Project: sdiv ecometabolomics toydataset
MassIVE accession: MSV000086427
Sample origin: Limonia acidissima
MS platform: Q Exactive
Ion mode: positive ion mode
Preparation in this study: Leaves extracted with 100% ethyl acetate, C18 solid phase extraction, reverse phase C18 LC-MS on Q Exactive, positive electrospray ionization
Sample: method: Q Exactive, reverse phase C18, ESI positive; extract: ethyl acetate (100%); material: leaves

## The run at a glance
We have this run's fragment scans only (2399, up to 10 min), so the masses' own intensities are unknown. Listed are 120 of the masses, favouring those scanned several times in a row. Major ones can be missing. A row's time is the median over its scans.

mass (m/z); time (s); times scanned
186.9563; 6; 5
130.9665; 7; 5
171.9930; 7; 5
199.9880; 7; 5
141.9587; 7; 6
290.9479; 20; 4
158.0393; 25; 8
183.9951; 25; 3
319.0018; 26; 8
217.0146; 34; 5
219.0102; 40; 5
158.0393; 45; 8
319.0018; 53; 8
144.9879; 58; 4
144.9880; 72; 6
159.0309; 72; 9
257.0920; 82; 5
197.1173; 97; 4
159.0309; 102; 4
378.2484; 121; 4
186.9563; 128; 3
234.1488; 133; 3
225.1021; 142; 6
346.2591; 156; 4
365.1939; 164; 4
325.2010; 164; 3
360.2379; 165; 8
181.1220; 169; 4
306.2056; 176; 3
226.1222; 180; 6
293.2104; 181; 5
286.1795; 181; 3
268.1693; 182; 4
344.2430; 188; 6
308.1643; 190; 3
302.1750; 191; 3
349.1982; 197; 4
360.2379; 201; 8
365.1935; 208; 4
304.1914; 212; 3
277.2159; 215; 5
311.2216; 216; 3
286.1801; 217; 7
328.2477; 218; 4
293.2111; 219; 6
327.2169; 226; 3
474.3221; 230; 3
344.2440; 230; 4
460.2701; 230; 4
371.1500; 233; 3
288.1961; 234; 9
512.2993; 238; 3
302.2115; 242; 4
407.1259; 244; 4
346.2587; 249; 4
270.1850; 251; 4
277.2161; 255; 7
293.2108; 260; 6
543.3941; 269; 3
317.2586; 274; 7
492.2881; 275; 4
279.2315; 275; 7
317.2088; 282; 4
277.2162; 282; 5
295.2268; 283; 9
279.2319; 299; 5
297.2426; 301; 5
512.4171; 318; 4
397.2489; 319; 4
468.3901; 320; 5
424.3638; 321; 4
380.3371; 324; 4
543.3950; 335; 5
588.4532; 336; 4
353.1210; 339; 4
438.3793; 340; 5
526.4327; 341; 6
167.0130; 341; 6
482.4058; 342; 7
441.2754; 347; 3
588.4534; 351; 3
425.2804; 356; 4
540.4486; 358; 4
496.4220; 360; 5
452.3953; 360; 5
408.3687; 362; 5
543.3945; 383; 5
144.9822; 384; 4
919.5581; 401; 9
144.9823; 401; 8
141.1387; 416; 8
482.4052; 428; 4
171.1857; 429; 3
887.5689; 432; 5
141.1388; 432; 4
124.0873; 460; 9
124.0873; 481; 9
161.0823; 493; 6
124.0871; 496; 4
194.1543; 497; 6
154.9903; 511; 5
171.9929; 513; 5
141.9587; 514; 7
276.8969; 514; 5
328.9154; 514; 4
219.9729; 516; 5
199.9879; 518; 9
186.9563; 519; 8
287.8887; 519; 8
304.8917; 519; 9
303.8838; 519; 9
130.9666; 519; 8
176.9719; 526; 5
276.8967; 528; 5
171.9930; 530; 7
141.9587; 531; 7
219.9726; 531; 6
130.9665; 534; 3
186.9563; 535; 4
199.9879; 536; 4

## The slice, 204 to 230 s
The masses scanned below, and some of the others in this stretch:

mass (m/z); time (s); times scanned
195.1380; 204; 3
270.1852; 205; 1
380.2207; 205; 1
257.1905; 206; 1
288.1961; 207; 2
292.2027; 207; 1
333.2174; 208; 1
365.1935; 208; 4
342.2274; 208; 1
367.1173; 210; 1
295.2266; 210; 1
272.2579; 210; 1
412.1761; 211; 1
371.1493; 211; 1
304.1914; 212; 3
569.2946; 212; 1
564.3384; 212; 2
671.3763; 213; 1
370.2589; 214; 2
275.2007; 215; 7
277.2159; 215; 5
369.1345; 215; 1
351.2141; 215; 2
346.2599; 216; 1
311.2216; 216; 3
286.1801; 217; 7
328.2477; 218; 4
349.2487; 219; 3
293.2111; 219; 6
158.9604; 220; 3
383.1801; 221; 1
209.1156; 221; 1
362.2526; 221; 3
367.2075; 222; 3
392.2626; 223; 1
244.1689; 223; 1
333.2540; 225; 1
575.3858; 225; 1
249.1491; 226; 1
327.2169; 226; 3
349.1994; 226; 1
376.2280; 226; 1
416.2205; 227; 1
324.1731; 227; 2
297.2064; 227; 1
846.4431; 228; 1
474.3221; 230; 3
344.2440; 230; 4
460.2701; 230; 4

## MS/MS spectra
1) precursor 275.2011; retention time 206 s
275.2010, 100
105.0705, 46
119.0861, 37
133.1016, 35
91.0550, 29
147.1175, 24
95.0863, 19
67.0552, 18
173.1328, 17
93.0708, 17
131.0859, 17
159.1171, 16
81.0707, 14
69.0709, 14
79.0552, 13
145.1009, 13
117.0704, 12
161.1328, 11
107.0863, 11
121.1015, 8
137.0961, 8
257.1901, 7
Composition C18H27O2+; not identified further. Likely class: Fatty Acyls.
Assigned peaks:
  67.0552 = C5H7+
  69.0709 = C5H9+
  79.0552 = C6H7+ loss of C12H20O2
  81.0707 = C6H9+ loss of C12H18O2
  91.0550 = C7H7+ loss of C11H20O2
  93.0708 = C7H9+ loss of C11H18O2
  95.0863 = C7H11+ loss of C11H16O2
  105.0705 = C8H9+ loss of C10H18O2
  107.0863 = C8H11+ loss of C10H16O2
  117.0704 = C9H9+ loss of C9H18O2
  119.0861 = C9H11+ loss of C9H16O2
  121.1015 = C9H13+ loss of C9H14O2
  131.0859 = C10H11+ loss of C8H16O2
  133.1016 = C10H13+ loss of C8H14O2
  137.0961 = C9H13O+ loss of C9H14O
  145.1009 = C11H13+ loss of C7H14O2
  147.1175 = C11H15+ loss of C7H12O2
  159.1171 = C12H15+ loss of C6H12O2
  161.1328 = C12H17+ loss of C6H10O2
  173.1328 = C13H17+ loss of C5H10O2
  257.1901 = C18H25O+ loss of H2O
  275.2010 = C18H27O2+ (precursor)

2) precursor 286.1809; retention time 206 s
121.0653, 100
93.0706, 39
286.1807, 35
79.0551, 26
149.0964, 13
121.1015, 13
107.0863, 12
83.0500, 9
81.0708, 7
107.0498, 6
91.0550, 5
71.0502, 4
Composition C18H24NO2+; not identified further. Likely class: Phenols.
Assigned peaks:
  71.0502 = C4H7O+
  79.0551 = C6H7+
  81.0708 = C6H9+
  83.0500 = C5H7O+
  91.0550 = C7H7+ loss of C11H17NO2
  93.0706 = C7H9+ loss of C11H15NO2
  107.0498 = C7H7O+ loss of C11H17NO
  107.0863 = C8H11+ loss of C10H13NO2
  121.0653 = C8H9O+ loss of C10H15NO
  121.1015 = C9H13+ loss of C9H11NO2
  149.0964 = C10H13O+ loss of C8H11NO
  286.1807 = C18H24NO2+ (precursor)

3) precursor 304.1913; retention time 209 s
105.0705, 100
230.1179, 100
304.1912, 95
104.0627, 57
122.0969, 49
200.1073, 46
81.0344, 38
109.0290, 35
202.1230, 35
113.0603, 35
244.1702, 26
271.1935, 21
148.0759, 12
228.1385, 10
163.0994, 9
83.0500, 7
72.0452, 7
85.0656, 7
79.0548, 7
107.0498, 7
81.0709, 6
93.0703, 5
Tentative composition C18H26NO3+. This ion alone may not settle the call.
Assigned peaks:
  72.0452 = C3H6NO+
  79.0548 = C6H7+
  81.0344 = C5H5O+
  81.0709 = C6H9+
  83.0500 = C5H7O+
  85.0656 = C5H9O+
  93.0703 = C7H9+
  104.0627 = C8H8+•
  105.0705 = C8H9+ loss of C10H17NO3
  107.0498 = C7H7O+ loss of C11H19NO2
  109.0290 = C6H5O2+ loss of C12H21NO
  113.0603 = C6H9O2+ loss of C12H17NO
  122.0969 = C8H12N+ loss of C10H14O3
  148.0759 = C9H10NO+ loss of C9H16O2
  200.1073 = C13H14NO+ loss of C5H12O2
  202.1230 = C13H16NO+ loss of C5H10O2
  228.1385 = C15H18NO+ loss of C3H8O2
  230.1179 = C14H16NO2+ loss of C4H10O
  244.1702 = C16H22NO+ loss of C2H4O2
  304.1912 = C18H26NO3+ (precursor)

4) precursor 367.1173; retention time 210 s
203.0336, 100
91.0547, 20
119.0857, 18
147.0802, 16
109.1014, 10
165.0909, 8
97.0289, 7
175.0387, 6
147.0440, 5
Composition C21H19O6+; not identified further. Likely class: Coumarins and derivatives.
Assigned peaks:
  91.0547 = C7H7+
  97.0289 = C5H5O2+
  119.0857 = C9H11+
  147.0440 = C9H7O2+
  147.0802 = C10H11O+
  165.0909 = C10H13O2+
  175.0387 = C10H7O3+ loss of C11H12O3
  203.0336 = C11H7O4+ loss of C10H12O2

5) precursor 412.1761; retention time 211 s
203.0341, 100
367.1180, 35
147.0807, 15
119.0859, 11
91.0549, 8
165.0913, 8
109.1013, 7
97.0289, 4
Composition C23H26NO6+; not identified further. This ion alone may not settle the call.
Assigned peaks:
  91.0549 = C7H7+
  97.0289 = C5H5O2+
  109.1013 = C8H13+
  119.0859 = C9H11+
  147.0807 = C10H11O+
  165.0913 = C10H13O2+
  203.0341 = C11H7O4+
  367.1180 = C21H19O6+ loss of C2H7N

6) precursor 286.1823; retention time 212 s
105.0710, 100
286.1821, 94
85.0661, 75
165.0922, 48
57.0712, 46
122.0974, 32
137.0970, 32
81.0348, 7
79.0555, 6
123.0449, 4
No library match. Formula: undetermined. Low-mass fragments fit 165.0922 C10H13O2+, 137.0970 C9H13O+, 122.0974 C8H12N+, 105.0710 C8H9+.

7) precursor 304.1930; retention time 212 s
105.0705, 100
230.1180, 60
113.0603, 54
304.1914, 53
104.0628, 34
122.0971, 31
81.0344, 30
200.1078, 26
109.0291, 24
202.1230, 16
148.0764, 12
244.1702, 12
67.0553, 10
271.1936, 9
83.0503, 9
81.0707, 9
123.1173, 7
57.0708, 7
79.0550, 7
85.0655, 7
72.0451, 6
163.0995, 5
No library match. Formula: undetermined. Low-mass fragments fit 123.1173 C9H15+, 122.0971 C8H12N+, 113.0603 C6H9O2+, 109.0291 C6H5O2+, 105.0705 C8H9+, 85.0655 C5H9O+, 81.0707 C6H9+, 81.0344 C5H5O+, 79.0550 C6H7+, 72.0451 C3H6NO+, 67.0553 C5H7+, 57.0708 C4H9+.

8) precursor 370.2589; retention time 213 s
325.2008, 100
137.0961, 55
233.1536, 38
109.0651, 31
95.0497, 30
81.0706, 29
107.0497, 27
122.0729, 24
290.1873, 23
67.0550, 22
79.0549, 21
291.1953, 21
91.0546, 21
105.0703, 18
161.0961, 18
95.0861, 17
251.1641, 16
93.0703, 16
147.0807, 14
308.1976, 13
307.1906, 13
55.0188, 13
Composition C20H36NO5+; not identified further.
Assigned peaks:
  55.0188 = C3H3O+
  67.0550 = C5H7+
  79.0549 = C6H7+
  81.0706 = C6H9+
  91.0546 = C7H7+
  93.0703 = C7H9+
  95.0497 = C6H7O+
  95.0861 = C7H11+
  105.0703 = C8H9+
  107.0497 = C7H7O+
  109.0651 = C7H9O+
  122.0729 = C8H10O+•
  137.0961 = C9H13O+
  147.0807 = C10H11O+
  161.0961 = C11H13O+
  251.1641 = C15H23O3+ loss of C5H13NO2
  290.1873 = C18H26O3+•
  291.1953 = C18H27O3+
  307.1906 = C18H27O4+
  308.1976 = C18H28O4+•
  325.2008 = C18H29O5+ loss of C2H7N

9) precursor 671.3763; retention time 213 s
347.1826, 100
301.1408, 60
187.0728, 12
Tentative composition C36H56NaO10+.
Assigned peaks:
  187.0728 = C10H12NaO2+
  301.1408 = C16H22NaO4+
  347.1826 = C18H28NaO5+

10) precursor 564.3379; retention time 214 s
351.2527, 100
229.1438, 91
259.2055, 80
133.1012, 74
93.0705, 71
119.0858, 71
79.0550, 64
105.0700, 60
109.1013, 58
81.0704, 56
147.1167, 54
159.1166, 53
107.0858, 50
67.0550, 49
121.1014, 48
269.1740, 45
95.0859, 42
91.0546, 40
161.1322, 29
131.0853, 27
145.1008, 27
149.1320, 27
C27H50NO11+; most likely C27H46O11 as [M+NH4]+. No structure assigned.
Assigned peaks:
  67.0550 = C5H7+
  79.0550 = C6H7+
  81.0704 = C6H9+
  91.0546 = C7H7+
  93.0705 = C7H9+
  95.0859 = C7H11+
  105.0700 = C8H9+
  107.0858 = C8H11+
  109.1013 = C8H13+
  119.0858 = C9H11+
  121.1014 = C9H13+
  131.0853 = C10H11+
  133.1012 = C10H13+
  145.1008 = C11H13+
  147.1167 = C11H15+
  149.1320 = C11H17+
  159.1166 = C12H15+
  161.1322 = C12H17+
  229.1438 = C12H21O4+
  259.2055 = C18H27O+
  269.1740 = C15H25O4+
  351.2527 = C21H35O4+

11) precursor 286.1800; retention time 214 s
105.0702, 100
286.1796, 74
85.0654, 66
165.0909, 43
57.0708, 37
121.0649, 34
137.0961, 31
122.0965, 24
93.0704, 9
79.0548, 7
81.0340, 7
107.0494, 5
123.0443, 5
C18H24NO2+; most likely C18H23NO2 as [M+H]+. No structure assigned.
Assigned peaks:
  57.0708 = C4H9+
  79.0548 = C6H7+
  81.0340 = C5H5O+
  85.0654 = C5H9O+
  93.0704 = C7H9+ loss of C11H15NO2
  105.0702 = C8H9+ loss of C10H15NO2
  107.0494 = C7H7O+ loss of C11H17NO
  121.0649 = C8H9O+ loss of C10H15NO
  122.0965 = C8H12N+ loss of C10H12O2
  123.0443 = C7H7O2+ loss of C11H17N
  137.0961 = C9H13O+ loss of C9H11NO
  165.0909 = C10H13O2+ loss of C8H11N
  286.1796 = C18H24NO2+ (precursor)

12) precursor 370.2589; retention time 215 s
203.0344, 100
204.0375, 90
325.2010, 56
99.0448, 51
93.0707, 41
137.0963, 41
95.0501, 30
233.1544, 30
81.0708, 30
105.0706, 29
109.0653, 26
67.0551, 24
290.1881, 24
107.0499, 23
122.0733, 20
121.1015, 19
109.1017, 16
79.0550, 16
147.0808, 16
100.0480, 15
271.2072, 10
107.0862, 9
Composition C20H36NO5+; not identified further.
Assigned peaks:
  67.0551 = C5H7+
  79.0550 = C6H7+
  81.0708 = C6H9+
  93.0707 = C7H9+
  95.0501 = C6H7O+
  99.0448 = C5H7O2+
  105.0706 = C8H9+
  107.0499 = C7H7O+
  107.0862 = C8H11+
  109.0653 = C7H9O+
  109.1017 = C8H13+
  121.1015 = C9H13+
  122.0733 = C8H10O+•
  137.0963 = C9H13O+
  147.0808 = C10H11O+
  271.2072 = C19H27O+
  290.1881 = C18H26O3+•
  325.2010 = C18H29O5+ loss of C2H7N

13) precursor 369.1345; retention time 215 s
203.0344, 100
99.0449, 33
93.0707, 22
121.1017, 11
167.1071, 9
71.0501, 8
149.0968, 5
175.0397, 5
C21H21O6+; most likely C21H20O6 as [M+H]+. No structure assigned.
Assigned peaks:
  71.0501 = C4H7O+
  93.0707 = C7H9+
  99.0449 = C5H7O2+
  121.1017 = C9H13+
  149.0968 = C10H13O+
  167.1071 = C10H15O2+
  175.0397 = C10H7O3+ loss of C11H14O3
  203.0344 = C11H7O4+ loss of C10H14O2
Candidates for C21H20O6 [M+H]+, with the chance of each:
  0.21 CC(=CCOc1c2ccoc2cc2oc(=O)ccc12)CC1CC(C)C(=O)O1
  0.79 none of these

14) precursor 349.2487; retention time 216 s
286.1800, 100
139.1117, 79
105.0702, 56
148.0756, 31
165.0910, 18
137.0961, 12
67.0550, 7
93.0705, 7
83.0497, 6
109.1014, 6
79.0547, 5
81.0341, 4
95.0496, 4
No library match. Candidate ion formulas, none certain: C20H33N2O3+, score 0.77. Top candidate: [M+H]+ of C20H32N2O3. Under C20H33N2O3+: fragment formulas: 286.1800 C18H24NO2+, 165.0910 C10H13O2+, 148.0756 C9H10NO+, 139.1117 C9H15O+, 137.0961 C9H13O+, 109.1014 C8H13+, 105.0702 C8H9+, 95.0496 C6H7O+, 93.0705 C7H9+, 83.0497 C5H7O+, 81.0341 C5H5O+, 79.0547 C6H7+, 67.0550 C5H7+.

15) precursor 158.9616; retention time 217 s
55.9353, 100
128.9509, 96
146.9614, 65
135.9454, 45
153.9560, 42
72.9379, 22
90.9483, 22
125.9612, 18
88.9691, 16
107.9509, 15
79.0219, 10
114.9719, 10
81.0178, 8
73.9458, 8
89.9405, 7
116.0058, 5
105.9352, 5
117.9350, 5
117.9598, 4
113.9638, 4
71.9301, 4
Likely salt cluster ion.

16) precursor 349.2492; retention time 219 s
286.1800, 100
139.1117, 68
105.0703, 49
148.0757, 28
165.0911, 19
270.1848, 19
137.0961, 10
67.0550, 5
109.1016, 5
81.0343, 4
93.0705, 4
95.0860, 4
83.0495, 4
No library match. Candidate ion formulas, none certain: C20H33N2O3+, score 0.54. Top candidate: [M+H]+ of C20H32N2O3. Under C20H33N2O3+: peaks explained: 286.1800 C18H24NO2+, 270.1848 C18H24NO+, 165.0911 C10H13O2+, 148.0757 C9H10NO+, 139.1117 C9H15O+, 137.0961 C9H13O+, 109.1016 C8H13+, 105.0703 C8H9+, 95.0860 C7H11+, 93.0705 C7H9+, 83.0495 C5H7O+, 81.0343 C5H5O+, 67.0550 C5H7+.

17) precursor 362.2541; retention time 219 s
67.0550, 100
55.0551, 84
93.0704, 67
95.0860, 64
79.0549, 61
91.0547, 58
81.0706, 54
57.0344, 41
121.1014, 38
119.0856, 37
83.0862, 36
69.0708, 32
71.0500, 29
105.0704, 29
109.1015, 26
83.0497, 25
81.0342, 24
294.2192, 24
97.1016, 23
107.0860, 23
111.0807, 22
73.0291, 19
C18H36NO6+; most likely C18H32O6 as [M+NH4]+. No structure assigned.
Assigned peaks:
  55.0551 = C4H7+
  57.0344 = C3H5O+
  67.0550 = C5H7+
  69.0708 = C5H9+
  71.0500 = C4H7O+
  73.0291 = C3H5O2+
  79.0549 = C6H7+
  81.0342 = C5H5O+
  81.0706 = C6H9+
  83.0497 = C5H7O+
  83.0862 = C6H11+
  91.0547 = C7H7+
  93.0704 = C7H9+
  95.0860 = C7H11+
  97.1016 = C7H13+
  105.0704 = C8H9+
  107.0860 = C8H11+
  109.1015 = C8H13+
  111.0807 = C7H11O+
  119.0856 = C9H11+
  121.1014 = C9H13+

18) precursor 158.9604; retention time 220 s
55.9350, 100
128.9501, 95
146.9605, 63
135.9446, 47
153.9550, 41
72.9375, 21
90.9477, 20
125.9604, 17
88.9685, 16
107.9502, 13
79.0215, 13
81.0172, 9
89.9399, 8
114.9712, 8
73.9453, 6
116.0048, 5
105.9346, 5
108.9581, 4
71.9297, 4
Likely inorganic or metal-containing ion.

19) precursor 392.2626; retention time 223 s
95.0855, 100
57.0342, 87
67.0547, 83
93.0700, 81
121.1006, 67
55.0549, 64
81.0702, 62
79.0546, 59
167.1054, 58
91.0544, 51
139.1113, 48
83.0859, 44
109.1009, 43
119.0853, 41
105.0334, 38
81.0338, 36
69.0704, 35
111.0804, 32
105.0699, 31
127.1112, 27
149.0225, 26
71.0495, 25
Tentative composition C19H38NO7+. This ion alone may not settle the call.
Assigned peaks:
  55.0549 = C4H7+
  57.0342 = C3H5O+
  67.0547 = C5H7+
  69.0704 = C5H9+
  71.0495 = C4H7O+
  79.0546 = C6H7+
  81.0338 = C5H5O+
  81.0702 = C6H9+
  83.0859 = C6H11+
  91.0544 = C7H7+
  93.0700 = C7H9+
  95.0855 = C7H11+
  105.0334 = C7H5O+
  105.0699 = C8H9+
  109.1009 = C8H13+
  111.0804 = C7H11O+
  119.0853 = C9H11+
  121.1006 = C9H13+
  127.1112 = C8H15O+
  139.1113 = C9H15O+

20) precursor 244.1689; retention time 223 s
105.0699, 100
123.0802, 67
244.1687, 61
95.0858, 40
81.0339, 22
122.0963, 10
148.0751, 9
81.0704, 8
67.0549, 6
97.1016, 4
Composition C16H22NO+; not identified further.
Assigned peaks:
  67.0549 = C5H7+ loss of C11H15NO
  81.0339 = C5H5O+ loss of C11H17N
  81.0704 = C6H9+ loss of C10H13NO
  95.0858 = C7H11+ loss of C9H11NO
  97.1016 = C7H13+ loss of C9H9NO
  105.0699 = C8H9+ loss of C8H13NO
  122.0963 = C8H12N+ loss of C8H10O
  123.0802 = C8H11O+ loss of C8H11N
  148.0751 = C9H10NO+ loss of C7H12
  244.1687 = C16H22NO+ (precursor)

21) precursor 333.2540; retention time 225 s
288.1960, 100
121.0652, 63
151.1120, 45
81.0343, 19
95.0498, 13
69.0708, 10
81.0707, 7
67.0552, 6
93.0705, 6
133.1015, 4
Tentative composition C20H33N2O2+.
Assigned peaks:
  67.0552 = C5H7+
  69.0708 = C5H9+
  81.0343 = C5H5O+
  81.0707 = C6H9+
  93.0705 = C7H9+
  95.0498 = C6H7O+
  121.0652 = C8H9O+
  133.1015 = C10H13+
  151.1120 = C10H15O+ loss of C10H18N2O
  288.1960 = C18H26NO2+ loss of C2H7N

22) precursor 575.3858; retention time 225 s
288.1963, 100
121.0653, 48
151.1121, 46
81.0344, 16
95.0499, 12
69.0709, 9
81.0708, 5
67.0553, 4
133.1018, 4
Possibly a dimer of the ion at 288.1963. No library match. Candidate ion formulas, none certain: C36H51N2O4+, score 0.10. Low-mass fragments fit 121.0653 C8H9O+, 95.0499 C6H7O+, 81.0708 C6H9+, 81.0344 C5H5O+, 69.0709 C5H9+.

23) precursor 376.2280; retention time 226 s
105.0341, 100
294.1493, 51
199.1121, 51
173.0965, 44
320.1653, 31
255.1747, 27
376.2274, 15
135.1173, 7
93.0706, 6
Tentative composition C25H30NO2+.
Assigned peaks:
  93.0706 = C7H9+
  105.0341 = C7H5O+
  135.1173 = C10H15+
  173.0965 = C12H13O+
  199.1121 = C14H15O+ loss of C11H15NO
  255.1747 = C18H23O+ loss of C7H7NO
  294.1493 = C19H20NO2+ loss of C6H10
  320.1653 = C21H22NO2+ loss of C4H8
  376.2274 = C25H30NO2+ (precursor)

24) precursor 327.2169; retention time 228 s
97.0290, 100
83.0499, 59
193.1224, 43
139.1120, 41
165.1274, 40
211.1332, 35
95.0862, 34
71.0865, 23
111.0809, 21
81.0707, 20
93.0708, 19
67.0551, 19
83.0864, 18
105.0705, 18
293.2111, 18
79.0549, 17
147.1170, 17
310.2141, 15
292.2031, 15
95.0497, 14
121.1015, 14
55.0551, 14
Tentative composition C18H31O5+.
Assigned peaks:
  55.0551 = C4H7+
  67.0551 = C5H7+
  71.0865 = C5H11+
  79.0549 = C6H7+
  81.0707 = C6H9+
  83.0499 = C5H7O+
  83.0864 = C6H11+
  93.0708 = C7H9+
  95.0497 = C6H7O+
  95.0862 = C7H11+
  97.0290 = C5H5O2+
  105.0705 = C8H9+
  111.0809 = C7H11O+
  121.1015 = C9H13+
  139.1120 = C9H15O+ loss of C9H16O4
  147.1170 = C11H15+ loss of C7H16O5
  165.1274 = C11H17O+ loss of C7H14O4
  193.1224 = C12H17O2+ loss of C6H14O3
  211.1332 = C12H19O3+ loss of C6H12O2
  292.2031 = C18H28O3+•
  310.2141 = C18H30O4+•

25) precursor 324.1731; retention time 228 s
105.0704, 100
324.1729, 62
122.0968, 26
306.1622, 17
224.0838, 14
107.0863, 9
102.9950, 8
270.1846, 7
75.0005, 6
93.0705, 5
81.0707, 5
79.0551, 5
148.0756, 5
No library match. Candidate ion formulas, none certain: C18H27ClNO2+, score 0.25. Mass differences fit H2O to 306.1622. Low-mass fragments fit 122.0968 C8H12N+, 107.0863 C8H11+, 105.0704 C8H9+, 93.0705 C7H9+, 81.0707 C6H9+.

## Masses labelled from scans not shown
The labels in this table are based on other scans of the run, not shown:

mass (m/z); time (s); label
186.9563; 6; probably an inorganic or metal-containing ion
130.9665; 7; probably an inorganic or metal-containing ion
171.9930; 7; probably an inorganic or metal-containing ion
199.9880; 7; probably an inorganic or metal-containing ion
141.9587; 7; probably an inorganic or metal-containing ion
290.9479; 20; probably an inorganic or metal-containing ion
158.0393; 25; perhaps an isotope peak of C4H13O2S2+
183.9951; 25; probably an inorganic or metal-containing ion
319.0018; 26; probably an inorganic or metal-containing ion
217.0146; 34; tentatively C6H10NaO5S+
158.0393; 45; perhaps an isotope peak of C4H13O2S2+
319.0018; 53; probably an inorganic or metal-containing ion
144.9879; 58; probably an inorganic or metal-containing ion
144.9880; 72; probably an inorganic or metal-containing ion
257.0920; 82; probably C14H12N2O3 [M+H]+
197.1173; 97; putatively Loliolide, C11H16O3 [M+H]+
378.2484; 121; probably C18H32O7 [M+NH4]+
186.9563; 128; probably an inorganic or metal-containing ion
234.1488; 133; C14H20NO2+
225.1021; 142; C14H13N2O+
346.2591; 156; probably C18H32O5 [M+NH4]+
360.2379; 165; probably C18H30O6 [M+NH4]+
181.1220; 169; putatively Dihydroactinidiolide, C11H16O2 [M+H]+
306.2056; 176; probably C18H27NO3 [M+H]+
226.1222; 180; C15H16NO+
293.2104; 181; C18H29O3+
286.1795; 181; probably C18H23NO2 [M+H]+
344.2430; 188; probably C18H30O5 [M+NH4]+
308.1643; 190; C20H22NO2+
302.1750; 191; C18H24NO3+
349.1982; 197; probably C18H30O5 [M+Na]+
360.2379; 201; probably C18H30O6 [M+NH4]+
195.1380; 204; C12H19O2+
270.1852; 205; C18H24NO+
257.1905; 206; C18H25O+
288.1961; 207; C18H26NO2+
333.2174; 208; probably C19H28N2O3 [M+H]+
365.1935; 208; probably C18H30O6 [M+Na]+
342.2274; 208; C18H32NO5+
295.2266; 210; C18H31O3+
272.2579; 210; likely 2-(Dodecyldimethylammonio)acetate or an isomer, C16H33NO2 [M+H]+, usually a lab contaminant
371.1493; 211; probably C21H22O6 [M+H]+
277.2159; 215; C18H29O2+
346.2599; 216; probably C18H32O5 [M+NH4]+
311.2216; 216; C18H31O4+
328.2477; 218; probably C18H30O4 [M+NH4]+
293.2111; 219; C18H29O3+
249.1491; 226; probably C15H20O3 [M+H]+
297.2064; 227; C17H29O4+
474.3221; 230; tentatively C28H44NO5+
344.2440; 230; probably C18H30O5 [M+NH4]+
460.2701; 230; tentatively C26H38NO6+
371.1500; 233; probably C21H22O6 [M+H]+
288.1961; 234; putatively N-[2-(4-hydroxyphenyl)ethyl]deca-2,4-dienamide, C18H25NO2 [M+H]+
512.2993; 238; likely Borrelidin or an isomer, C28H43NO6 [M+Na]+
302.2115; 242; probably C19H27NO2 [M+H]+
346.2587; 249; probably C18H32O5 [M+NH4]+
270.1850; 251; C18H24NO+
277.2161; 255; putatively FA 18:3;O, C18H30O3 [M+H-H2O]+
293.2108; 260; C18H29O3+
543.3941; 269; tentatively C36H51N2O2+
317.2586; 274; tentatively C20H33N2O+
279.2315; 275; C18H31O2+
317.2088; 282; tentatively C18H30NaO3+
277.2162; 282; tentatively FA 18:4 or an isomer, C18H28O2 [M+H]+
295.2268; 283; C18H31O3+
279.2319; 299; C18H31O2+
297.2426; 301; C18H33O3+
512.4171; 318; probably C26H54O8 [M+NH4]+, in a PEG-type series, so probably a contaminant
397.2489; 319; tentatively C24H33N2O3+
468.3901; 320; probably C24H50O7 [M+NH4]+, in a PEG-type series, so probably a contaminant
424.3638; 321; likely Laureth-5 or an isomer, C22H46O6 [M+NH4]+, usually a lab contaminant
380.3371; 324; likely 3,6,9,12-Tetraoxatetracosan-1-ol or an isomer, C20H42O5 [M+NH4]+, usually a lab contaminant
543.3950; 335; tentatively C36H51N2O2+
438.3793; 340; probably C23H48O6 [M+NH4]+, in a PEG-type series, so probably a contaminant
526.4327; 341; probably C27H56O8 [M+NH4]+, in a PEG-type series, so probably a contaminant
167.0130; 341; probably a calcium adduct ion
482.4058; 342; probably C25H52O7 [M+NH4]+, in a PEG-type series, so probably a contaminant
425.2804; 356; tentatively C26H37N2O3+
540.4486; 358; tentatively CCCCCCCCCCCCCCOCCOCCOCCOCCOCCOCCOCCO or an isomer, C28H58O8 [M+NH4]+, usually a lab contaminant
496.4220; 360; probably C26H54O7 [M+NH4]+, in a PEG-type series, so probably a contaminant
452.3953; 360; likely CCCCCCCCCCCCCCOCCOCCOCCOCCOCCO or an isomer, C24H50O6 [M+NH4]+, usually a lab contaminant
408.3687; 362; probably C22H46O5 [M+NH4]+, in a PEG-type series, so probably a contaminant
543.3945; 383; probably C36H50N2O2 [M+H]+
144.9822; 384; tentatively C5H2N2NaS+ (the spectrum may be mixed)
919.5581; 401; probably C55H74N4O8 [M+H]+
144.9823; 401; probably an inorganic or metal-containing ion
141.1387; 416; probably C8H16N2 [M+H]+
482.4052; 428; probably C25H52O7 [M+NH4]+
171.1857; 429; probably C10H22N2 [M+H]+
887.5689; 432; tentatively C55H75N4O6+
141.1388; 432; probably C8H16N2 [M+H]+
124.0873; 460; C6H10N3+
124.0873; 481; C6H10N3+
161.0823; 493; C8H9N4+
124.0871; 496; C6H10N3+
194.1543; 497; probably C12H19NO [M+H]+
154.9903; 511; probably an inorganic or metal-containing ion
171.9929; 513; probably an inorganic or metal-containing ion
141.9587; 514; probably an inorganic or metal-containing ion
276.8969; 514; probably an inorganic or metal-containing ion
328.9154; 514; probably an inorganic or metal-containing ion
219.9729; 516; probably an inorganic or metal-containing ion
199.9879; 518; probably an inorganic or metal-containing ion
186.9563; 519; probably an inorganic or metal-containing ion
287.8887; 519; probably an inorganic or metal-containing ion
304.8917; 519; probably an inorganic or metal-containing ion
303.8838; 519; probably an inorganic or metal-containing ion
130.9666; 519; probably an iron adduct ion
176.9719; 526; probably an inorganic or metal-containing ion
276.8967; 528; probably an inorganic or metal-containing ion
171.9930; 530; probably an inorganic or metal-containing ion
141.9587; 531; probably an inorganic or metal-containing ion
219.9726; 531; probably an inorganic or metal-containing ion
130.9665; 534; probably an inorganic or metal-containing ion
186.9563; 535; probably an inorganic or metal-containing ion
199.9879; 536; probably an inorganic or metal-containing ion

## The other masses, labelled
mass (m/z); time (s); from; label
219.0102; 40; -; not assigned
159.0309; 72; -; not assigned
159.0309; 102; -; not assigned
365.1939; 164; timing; probably [M+Na]+ of the molecule that gives 360.2379 (C18H30O6)
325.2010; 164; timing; probably [M+H-H2O]+ of the molecule that gives 360.2379 (C18H30O6)
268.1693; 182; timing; probably [M+H-H2O]+ of the molecule that gives 286.1795 (C18H23NO2)
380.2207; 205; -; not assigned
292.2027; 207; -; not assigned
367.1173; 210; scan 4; C21H19O6+
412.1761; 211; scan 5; probably C23H26NO6+
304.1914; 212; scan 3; tentatively C18H26NO3+
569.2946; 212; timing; probably [M+Na]+ of the molecule that gives 564.3384 (C27H46O11)
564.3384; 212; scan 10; probably C27H46O11 [M+NH4]+
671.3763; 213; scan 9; tentatively C36H56NaO10+
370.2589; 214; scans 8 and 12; C20H36NO5+
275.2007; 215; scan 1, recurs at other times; C18H27O2+ (perhaps background, or a peak's tail)
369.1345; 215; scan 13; probably C21H20O6 [M+H]+
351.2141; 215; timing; probably [M+Na]+ of the molecule that gives 346.2599 (C18H32O5)
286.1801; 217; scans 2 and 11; probably C18H23NO2 [M+H]+
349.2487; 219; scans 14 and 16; not assigned
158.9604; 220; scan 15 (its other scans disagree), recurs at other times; probably a salt cluster ion (perhaps background, or a peak's tail)
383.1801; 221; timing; probably [M+K]+ of the molecule that gives 362.2526 (C18H32O6)
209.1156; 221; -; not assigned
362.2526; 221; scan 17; probably C18H32O6 [M+NH4]+
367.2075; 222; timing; probably [M+Na]+ of the molecule that gives 362.2526 (C18H32O6)
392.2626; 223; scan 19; tentatively C19H38NO7+
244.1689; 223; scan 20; C16H22NO+
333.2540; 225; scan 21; tentatively C20H33N2O2+
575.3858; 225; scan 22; not assigned
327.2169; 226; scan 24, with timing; probably [M+H]+ of the molecule that gives 344.2440 (C18H30O5)
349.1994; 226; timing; probably [M+Na]+ of the molecule that gives 344.2440 (C18H30O5)
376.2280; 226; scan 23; tentatively C25H30NO2+
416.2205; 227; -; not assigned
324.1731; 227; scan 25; not assigned
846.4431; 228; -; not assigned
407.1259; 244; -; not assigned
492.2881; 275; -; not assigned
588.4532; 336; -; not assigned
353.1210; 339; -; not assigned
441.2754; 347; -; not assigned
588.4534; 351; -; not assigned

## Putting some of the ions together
- At 165 s, 3 masses probably come from one molecule, C18H30O6: 360.2379 [M+NH4]+, 365.1939 [M+Na]+ and 325.2010 [M+H-H2O]+.
- At 181 s, 2 masses probably come from one molecule, C18H23NO2: 286.1795 [M+H]+ and 268.1693 [M+H-H2O]+.
- At 212 s, 2 masses probably come from one molecule, C27H46O11: 564.3384 [M+NH4]+ and 569.2946 [M+Na]+.
- At 216 s, 2 masses probably come from one molecule, C18H32O5: 346.2599 [M+NH4]+ and 351.2141 [M+Na]+.
- At 221 s, 3 masses probably come from one molecule, C18H32O6: 362.2526 [M+NH4]+, 367.2075 [M+Na]+ and 383.1801 [M+K]+.
- At 230 s, 3 masses probably come from one molecule, C18H30O5: 344.2440 [M+NH4]+, 327.2169 [M+H]+ and 349.1994 [M+Na]+.